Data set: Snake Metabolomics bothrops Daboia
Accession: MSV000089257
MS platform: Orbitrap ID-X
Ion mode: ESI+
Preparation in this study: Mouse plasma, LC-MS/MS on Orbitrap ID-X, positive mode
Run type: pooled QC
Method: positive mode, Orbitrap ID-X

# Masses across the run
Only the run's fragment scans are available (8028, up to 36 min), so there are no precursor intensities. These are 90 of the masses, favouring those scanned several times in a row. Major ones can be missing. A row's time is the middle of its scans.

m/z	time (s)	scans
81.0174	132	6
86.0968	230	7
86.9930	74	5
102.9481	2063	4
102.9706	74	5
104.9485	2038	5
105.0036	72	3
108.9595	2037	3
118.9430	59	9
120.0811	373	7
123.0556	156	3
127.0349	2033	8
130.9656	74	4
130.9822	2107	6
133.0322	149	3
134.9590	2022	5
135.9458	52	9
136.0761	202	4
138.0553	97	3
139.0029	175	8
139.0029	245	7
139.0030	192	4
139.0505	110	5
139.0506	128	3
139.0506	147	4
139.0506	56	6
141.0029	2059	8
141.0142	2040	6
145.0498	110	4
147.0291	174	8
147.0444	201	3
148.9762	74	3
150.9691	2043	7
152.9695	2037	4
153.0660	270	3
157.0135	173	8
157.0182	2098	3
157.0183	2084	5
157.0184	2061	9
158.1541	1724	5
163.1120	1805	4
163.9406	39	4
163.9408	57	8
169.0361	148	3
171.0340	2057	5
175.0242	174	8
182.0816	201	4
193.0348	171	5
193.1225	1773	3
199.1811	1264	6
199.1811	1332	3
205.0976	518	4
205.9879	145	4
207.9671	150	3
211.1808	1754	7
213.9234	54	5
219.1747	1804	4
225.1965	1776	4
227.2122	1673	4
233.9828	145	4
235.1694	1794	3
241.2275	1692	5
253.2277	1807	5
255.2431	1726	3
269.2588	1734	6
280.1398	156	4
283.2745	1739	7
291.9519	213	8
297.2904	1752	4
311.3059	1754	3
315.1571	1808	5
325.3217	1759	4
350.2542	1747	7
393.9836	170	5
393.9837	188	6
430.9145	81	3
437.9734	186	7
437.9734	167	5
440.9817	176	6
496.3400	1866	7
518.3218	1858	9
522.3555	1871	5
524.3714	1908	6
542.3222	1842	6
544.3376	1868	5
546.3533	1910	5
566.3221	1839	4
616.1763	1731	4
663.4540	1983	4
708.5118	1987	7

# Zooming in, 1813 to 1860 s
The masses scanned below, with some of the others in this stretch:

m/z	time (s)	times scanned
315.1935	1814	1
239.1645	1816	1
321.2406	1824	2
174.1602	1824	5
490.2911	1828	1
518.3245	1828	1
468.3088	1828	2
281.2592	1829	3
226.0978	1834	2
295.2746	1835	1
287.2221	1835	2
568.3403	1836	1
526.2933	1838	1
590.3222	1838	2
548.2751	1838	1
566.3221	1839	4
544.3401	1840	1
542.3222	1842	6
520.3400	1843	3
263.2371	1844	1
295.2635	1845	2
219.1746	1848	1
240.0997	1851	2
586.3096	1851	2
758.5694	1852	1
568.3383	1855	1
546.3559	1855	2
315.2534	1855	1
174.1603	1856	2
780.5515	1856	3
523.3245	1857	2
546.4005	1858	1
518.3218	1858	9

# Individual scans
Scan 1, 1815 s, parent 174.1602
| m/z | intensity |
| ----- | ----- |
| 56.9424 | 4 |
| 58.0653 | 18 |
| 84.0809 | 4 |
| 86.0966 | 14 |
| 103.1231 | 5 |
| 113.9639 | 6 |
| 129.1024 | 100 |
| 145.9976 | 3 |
Ion formula C8H20N3O+; adduct and structure open.
Fragment ions: 129.1024 C6H13N2O+ (C2H7N lost); 103.1231 C5H15N2+ (C3H5NO lost); 86.0966 C5H12N+ (C3H8N2O lost); 58.0653 C3H8N+

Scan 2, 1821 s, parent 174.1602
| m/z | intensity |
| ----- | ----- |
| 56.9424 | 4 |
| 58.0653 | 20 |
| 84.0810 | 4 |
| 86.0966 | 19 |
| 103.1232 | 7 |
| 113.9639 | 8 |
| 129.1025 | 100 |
Ion formula C8H20N3O+; adduct and structure open.
Fragment ions: 129.1025 C6H13N2O+ (C2H7N lost); 103.1232 C5H15N2+ (C3H5NO lost); 86.0966 C5H12N+ (C3H8N2O lost); 84.0810 C5H10N+ (C3H10N2O lost); 58.0653 C3H8N+

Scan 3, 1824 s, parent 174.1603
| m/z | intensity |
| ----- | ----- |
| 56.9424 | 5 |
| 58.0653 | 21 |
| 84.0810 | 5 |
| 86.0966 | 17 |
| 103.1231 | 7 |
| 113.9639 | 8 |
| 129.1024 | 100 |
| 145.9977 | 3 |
Ion formula C8H20N3O+; adduct and structure open.
Fragment ions: 129.1024 C6H13N2O+ (C2H7N lost); 103.1231 C5H15N2+ (C3H5NO lost); 86.0966 C5H12N+ (C3H8N2O lost); 84.0810 C5H10N+ (C3H10N2O lost); 58.0653 C3H8N+

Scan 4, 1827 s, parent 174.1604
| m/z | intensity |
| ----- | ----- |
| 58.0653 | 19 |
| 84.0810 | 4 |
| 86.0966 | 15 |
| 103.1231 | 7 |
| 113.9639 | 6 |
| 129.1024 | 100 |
Ion formula C8H20N3O+; adduct and structure open.
Fragment ions: 129.1024 C6H13N2O+ (C2H7N lost); 103.1231 C5H15N2+ (C3H5NO lost); 86.0966 C5H12N+ (C3H8N2O lost); 84.0810 C5H10N+ (C3H10N2O lost); 58.0653 C3H8N+

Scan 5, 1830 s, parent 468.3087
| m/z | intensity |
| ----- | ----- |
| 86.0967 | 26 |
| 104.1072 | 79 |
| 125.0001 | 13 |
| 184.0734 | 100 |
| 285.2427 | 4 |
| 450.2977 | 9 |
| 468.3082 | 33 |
Fragments are those of a lysophosphatidylcholine. Mass fits LPC 14:0, C22H46NO7P, as [M+H]+.
Fragment ions: 468.3082 precursor; 450.2977 C22H45NO6P+ (H2O lost); 184.0734 C5H15NO4P+; 125.0001 C2H6O4P+; 104.1072 C5H14NO+; 86.0967 C5H12N+

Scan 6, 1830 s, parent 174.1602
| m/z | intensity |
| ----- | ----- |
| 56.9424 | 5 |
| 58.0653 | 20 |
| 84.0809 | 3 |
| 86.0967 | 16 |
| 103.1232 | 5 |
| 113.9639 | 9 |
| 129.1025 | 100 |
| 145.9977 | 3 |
Ion formula C8H20N3O+; adduct and structure open.
Fragment ions: 129.1025 C6H13N2O+ (C2H7N lost); 103.1232 C5H15N2+ (C3H5NO lost); 86.0967 C5H12N+ (C3H8N2O lost); 58.0653 C3H8N+

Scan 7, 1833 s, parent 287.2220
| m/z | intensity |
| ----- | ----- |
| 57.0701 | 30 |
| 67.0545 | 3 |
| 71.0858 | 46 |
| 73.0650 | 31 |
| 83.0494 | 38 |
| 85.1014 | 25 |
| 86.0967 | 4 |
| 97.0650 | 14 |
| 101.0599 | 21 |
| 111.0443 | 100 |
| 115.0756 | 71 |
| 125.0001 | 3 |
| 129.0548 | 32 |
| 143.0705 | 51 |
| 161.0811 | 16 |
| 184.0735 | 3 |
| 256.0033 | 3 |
Likely formula C16H30O4 ([M+H]+, ion C16H31O4+). Class: Fatty Acyls.
Chance of each structure for C16H30O4 [M+H]+: 1-O-methyl 6-O-nonyl hexanedioate, CCCCCCCCCOC(=O)CCCCC(=O)OC 33%; 7-nonoxy-7-oxoheptanoic acid, CCCCCCCCCOC(=O)CCCCCC(=O)O 18%; other 49%
Fragment ions: 161.0811 C7H13O4+; 143.0705 C7H11O3+; 129.0548 C6H9O3+; 115.0756 C6H11O2+; 111.0443 C6H7O2+; 101.0599 C5H9O2+; 97.0650 C6H9O+; 85.1014 C6H13+; 83.0494 C5H7O+; 73.0650 C4H9O+; 71.0858 C5H11+; 57.0701 C4H9+

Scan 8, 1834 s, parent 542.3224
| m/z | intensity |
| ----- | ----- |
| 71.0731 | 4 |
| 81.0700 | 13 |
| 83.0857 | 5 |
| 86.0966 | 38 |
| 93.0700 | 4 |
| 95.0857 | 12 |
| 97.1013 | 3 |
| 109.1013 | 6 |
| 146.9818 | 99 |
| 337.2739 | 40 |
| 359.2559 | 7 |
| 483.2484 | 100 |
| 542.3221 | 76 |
Likely formula C26H50NO7P ([M+Na]+, ion C26H50NNaO7P+).
Fragment ions: 542.3221 precursor; 483.2484 C23H41NaO7P+ (C3H9N lost); 359.2559 C21H36NaO3+; 337.2739 C21H37O3+; 146.9818 C2H5NaO4P+; 109.1013 C8H13+; 95.0857 C7H11+; 93.0700 C7H9+; 86.0966 C5H12N+; 83.0857 C6H11+; 81.0700 C6H9+

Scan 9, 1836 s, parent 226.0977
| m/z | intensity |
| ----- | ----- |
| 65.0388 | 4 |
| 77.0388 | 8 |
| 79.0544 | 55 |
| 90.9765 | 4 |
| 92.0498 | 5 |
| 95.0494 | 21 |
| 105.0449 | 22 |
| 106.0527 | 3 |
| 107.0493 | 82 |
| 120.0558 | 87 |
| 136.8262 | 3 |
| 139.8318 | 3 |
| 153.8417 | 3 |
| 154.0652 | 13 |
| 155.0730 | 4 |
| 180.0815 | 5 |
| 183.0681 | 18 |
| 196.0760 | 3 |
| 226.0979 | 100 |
Putatively Drometrizole (C13H11N3O, [M+H]+): c1cc(O)c(-n2nc3ccccc3n2)cc1C Stereochemistry is not determined.
Fragment ions: 226.0979 precursor; 183.0681 C12H9NO+•; 154.0652 C11H8N+ (C2H4N2O lost); 120.0558 C6H6N3+ from *n1nc2ccccc2n1; 107.0493 C7H7O+ from *c1cc(C)ccc1O; 105.0449 C6H5N2+; 95.0494 C6H7O+; 92.0498 C6H6N+; 79.0544 C6H7+; 77.0388 C6H5+ phenyl; 65.0388 C5H5+

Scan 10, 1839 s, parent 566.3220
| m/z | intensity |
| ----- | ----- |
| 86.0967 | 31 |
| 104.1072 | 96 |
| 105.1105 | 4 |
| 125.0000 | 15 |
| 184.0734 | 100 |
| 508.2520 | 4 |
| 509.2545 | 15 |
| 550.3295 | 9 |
Ion formula C28H50NNaO7P+; adduct and structure open. Class: Glycerophospholipids.
Fragment ions: 509.2545 C24H41NNaO7P+•; 104.1072 C5H14NO+; 86.0967 C5H12N+

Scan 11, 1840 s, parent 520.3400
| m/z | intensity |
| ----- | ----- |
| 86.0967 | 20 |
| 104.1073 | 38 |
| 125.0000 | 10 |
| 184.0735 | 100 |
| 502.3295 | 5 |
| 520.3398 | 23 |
Elutes with scan 8, and together they fit one molecule, C26H50NO7P, as [M+Na]+ there and [M+H]+ here. LPC 18:2, C26H50NO7P, [M+H]+; lysophosphatidylcholine by its class-specific fragments.
Fragment ions: 520.3398 precursor; 502.3295 C26H49NO6P+ (H2O lost); 184.0735 C5H15NO4P+; 125.0000 C2H6O4P+; 104.1073 C5H14NO+; 86.0967 C5H12N+

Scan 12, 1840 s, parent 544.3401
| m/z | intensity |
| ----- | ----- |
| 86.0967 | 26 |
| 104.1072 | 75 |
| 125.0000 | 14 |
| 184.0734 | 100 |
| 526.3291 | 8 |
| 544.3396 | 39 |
[M+H]+ of LPC 20:4, C28H50NO7P (rule-based lipid annotation). The chain is known only by its carbons and double bonds.
Fragment ions: 544.3396 precursor; 526.3291 C28H49NO6P+ (H2O lost); 184.0734 C5H15NO4P+; 125.0000 C2H6O4P+; 104.1072 C5H14NO+; 86.0967 C5H12N+

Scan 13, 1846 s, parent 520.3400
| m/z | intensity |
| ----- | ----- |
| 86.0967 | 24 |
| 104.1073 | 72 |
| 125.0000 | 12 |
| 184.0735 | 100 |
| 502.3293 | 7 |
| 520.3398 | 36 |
Comes out with scan 8, and together they fit one molecule, C26H50NO7P, as [M+Na]+ there and [M+H]+ here. Fragments are those of a lysophosphatidylcholine. Mass fits LPC 18:2, C26H50NO7P, as [M+H]+. Double-bond position and branching are not determined.
Fragment ions: 520.3398 precursor; 502.3293 C26H49NO6P+ (H2O lost); 184.0735 C5H15NO4P+; 125.0000 C2H6O4P+; 104.1073 C5H14NO+; 86.0967 C5H12N+

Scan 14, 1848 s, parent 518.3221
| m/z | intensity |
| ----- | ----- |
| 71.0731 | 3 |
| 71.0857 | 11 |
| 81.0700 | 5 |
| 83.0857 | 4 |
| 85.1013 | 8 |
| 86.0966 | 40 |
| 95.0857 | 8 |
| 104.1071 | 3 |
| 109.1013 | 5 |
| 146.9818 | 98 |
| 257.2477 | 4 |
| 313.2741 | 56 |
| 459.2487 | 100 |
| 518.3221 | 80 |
Ion formula C24H50NNaO7P+; adduct and structure open. Class: Glycerophospholipids.
Fragment ions: 518.3221 precursor; 459.2487 C21H41NaO7P+ (C3H9N lost); 313.2741 C19H37O3+; 257.2477 C16H33O2+; 146.9818 C2H5NaO4P+; 109.1013 C8H13+; 95.0857 C7H11+; 86.0966 C5H12N+; 85.1013 C6H13+; 83.0857 C6H11+; 81.0700 C6H9+; 71.0857 C5H11+

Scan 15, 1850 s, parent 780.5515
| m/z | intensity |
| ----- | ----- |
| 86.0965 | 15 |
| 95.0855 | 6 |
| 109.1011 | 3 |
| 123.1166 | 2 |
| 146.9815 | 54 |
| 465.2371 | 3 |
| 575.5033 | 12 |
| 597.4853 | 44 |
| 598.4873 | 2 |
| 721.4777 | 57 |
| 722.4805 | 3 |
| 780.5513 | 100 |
Likely formula C42H80NO8P ([M+Na]+, ion C42H80NNaO8P+). Class: Glycerophospholipids.
Fragment ions: 780.5513 precursor; 721.4777 C39H71NaO8P+ (C3H9N lost); 465.2371 C23H39NaO6P+; 146.9815 C2H5NaO4P+; 109.1011 C8H13+; 95.0855 C7H11+; 86.0965 C5H12N+

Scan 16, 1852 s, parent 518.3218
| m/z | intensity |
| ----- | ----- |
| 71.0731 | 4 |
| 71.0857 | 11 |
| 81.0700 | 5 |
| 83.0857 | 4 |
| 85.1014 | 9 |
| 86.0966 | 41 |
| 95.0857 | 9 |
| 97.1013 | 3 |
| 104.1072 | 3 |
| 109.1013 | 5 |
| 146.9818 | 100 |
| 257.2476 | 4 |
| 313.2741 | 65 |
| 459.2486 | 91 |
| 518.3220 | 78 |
Ion formula C24H50NNaO7P+; adduct and structure open. Class: Glycerophospholipids.
Fragment ions: 518.3220 precursor; 459.2486 C21H41NaO7P+ (C3H9N lost); 313.2741 C19H37O3+; 146.9818 C2H5NaO4P+; 109.1013 C8H13+; 95.0857 C7H11+; 86.0966 C5H12N+; 85.1014 C6H13+; 83.0857 C6H11+; 81.0700 C6H9+; 71.0857 C5H11+

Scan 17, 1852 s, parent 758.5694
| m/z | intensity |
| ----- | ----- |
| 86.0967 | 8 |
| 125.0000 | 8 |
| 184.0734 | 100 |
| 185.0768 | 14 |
Comes out with scan 15, and together they fit one molecule, C42H80NO8P, as [M+Na]+ there and [M+H]+ here. Fragments are those of a phosphatidylcholine. Mass fits PC 34:2, C42H80NO8P, as [M+H]+.
Fragment ions: 184.0734 C5H15NO4P+; 125.0000 C2H6O4P+; 86.0967 C5H12N+

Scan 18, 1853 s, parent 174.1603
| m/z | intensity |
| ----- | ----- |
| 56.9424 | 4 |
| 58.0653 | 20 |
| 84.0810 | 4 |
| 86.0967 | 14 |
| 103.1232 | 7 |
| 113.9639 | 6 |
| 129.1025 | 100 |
Ion formula C8H20N3O+; adduct and structure open.
Fragment ions: 129.1025 C6H13N2O+ (C2H7N lost); 103.1232 C5H15N2+ (C3H5NO lost); 86.0967 C5H12N+ (C3H8N2O lost); 58.0653 C3H8N+

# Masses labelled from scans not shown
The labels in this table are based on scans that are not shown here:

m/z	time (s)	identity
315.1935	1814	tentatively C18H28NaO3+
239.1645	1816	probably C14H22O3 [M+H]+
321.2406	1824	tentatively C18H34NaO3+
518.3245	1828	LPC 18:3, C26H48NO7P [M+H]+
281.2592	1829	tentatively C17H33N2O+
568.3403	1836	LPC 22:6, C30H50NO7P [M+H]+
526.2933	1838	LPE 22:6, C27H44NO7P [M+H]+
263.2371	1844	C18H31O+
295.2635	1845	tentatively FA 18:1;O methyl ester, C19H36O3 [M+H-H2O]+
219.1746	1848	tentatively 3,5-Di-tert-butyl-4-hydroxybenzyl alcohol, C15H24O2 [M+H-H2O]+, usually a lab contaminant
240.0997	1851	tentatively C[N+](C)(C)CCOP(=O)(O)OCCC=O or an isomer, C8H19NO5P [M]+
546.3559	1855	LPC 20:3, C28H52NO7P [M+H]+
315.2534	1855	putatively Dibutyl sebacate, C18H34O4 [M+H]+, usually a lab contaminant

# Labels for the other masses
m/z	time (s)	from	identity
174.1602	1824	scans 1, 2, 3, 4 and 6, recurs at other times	C8H20N3O+ (perhaps background, or a peak's tail)
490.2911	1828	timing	probably [M+Na]+ of the molecule that gives 468.3088 (LPC 14:0)
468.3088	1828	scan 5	LPC 14:0, C22H46NO7P [M+H]+
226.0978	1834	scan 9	putatively Drometrizole, C13H11N3O [M+H]+, usually a lab contaminant
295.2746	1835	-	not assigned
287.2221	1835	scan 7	probably C16H30O4 [M+H]+
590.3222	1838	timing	probably [M+Na]+ of the molecule that gives 568.3403 (LPC 22:6)
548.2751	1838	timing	probably [M+Na]+ of the molecule that gives 526.2933 (LPE 22:6)
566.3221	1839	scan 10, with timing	probably [M+Na]+ of the molecule that gives 544.3401 (LPC 20:4)
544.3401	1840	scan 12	LPC 20:4, C28H50NO7P [M+H]+
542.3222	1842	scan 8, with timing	probably [M+Na]+ of the molecule that gives 520.3400 (LPC 18:2)
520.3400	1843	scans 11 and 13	LPC 18:2, C26H50NO7P [M+H]+
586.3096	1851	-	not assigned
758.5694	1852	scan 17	PC 34:2, C42H80NO8P [M+H]+
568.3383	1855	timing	probably [M+Na]+ of the molecule that gives 546.3559 (LPC 20:3)
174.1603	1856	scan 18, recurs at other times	C8H20N3O+ (perhaps background, or a peak's tail)
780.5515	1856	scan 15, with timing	probably [M+Na]+ of the molecule that gives 758.5694 (PC 34:2)
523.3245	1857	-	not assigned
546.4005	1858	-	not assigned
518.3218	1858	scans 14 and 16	C24H50NNaO7P+

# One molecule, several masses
- At 1828 s, 2 masses probably come from one molecule, LPC 14:0 (C22H46NO7P): 468.3088 [M+H]+ and 490.2911 [M+Na]+.
- At 1836 s, 2 masses probably come from one molecule, LPC 22:6 (C30H50NO7P): 568.3403 [M+H]+ and 590.3222 [M+Na]+.
- At 1838 s, 2 masses probably come from one molecule, LPE 22:6 (C27H44NO7P): 526.2933 [M+H]+ and 548.2751 [M+Na]+.
- At 1840 s, 2 masses probably come from one molecule, LPC 20:4 (C28H50NO7P): 544.3401 [M+H]+ and 566.3221 [M+Na]+.
- At 1843 s, 2 masses probably come from one molecule, LPC 18:2 (C26H50NO7P): 520.3400 [M+H]+ and 542.3222 [M+Na]+.
- At 1852 s, 2 masses probably come from one molecule, PC 34:2 (C42H80NO8P): 758.5694 [M+H]+ and 780.5515 [M+Na]+.
- At 1855 s, 2 masses probably come from one molecule, LPC 20:3 (C28H52NO7P): 546.3559 [M+H]+ and 568.3383 [M+Na]+.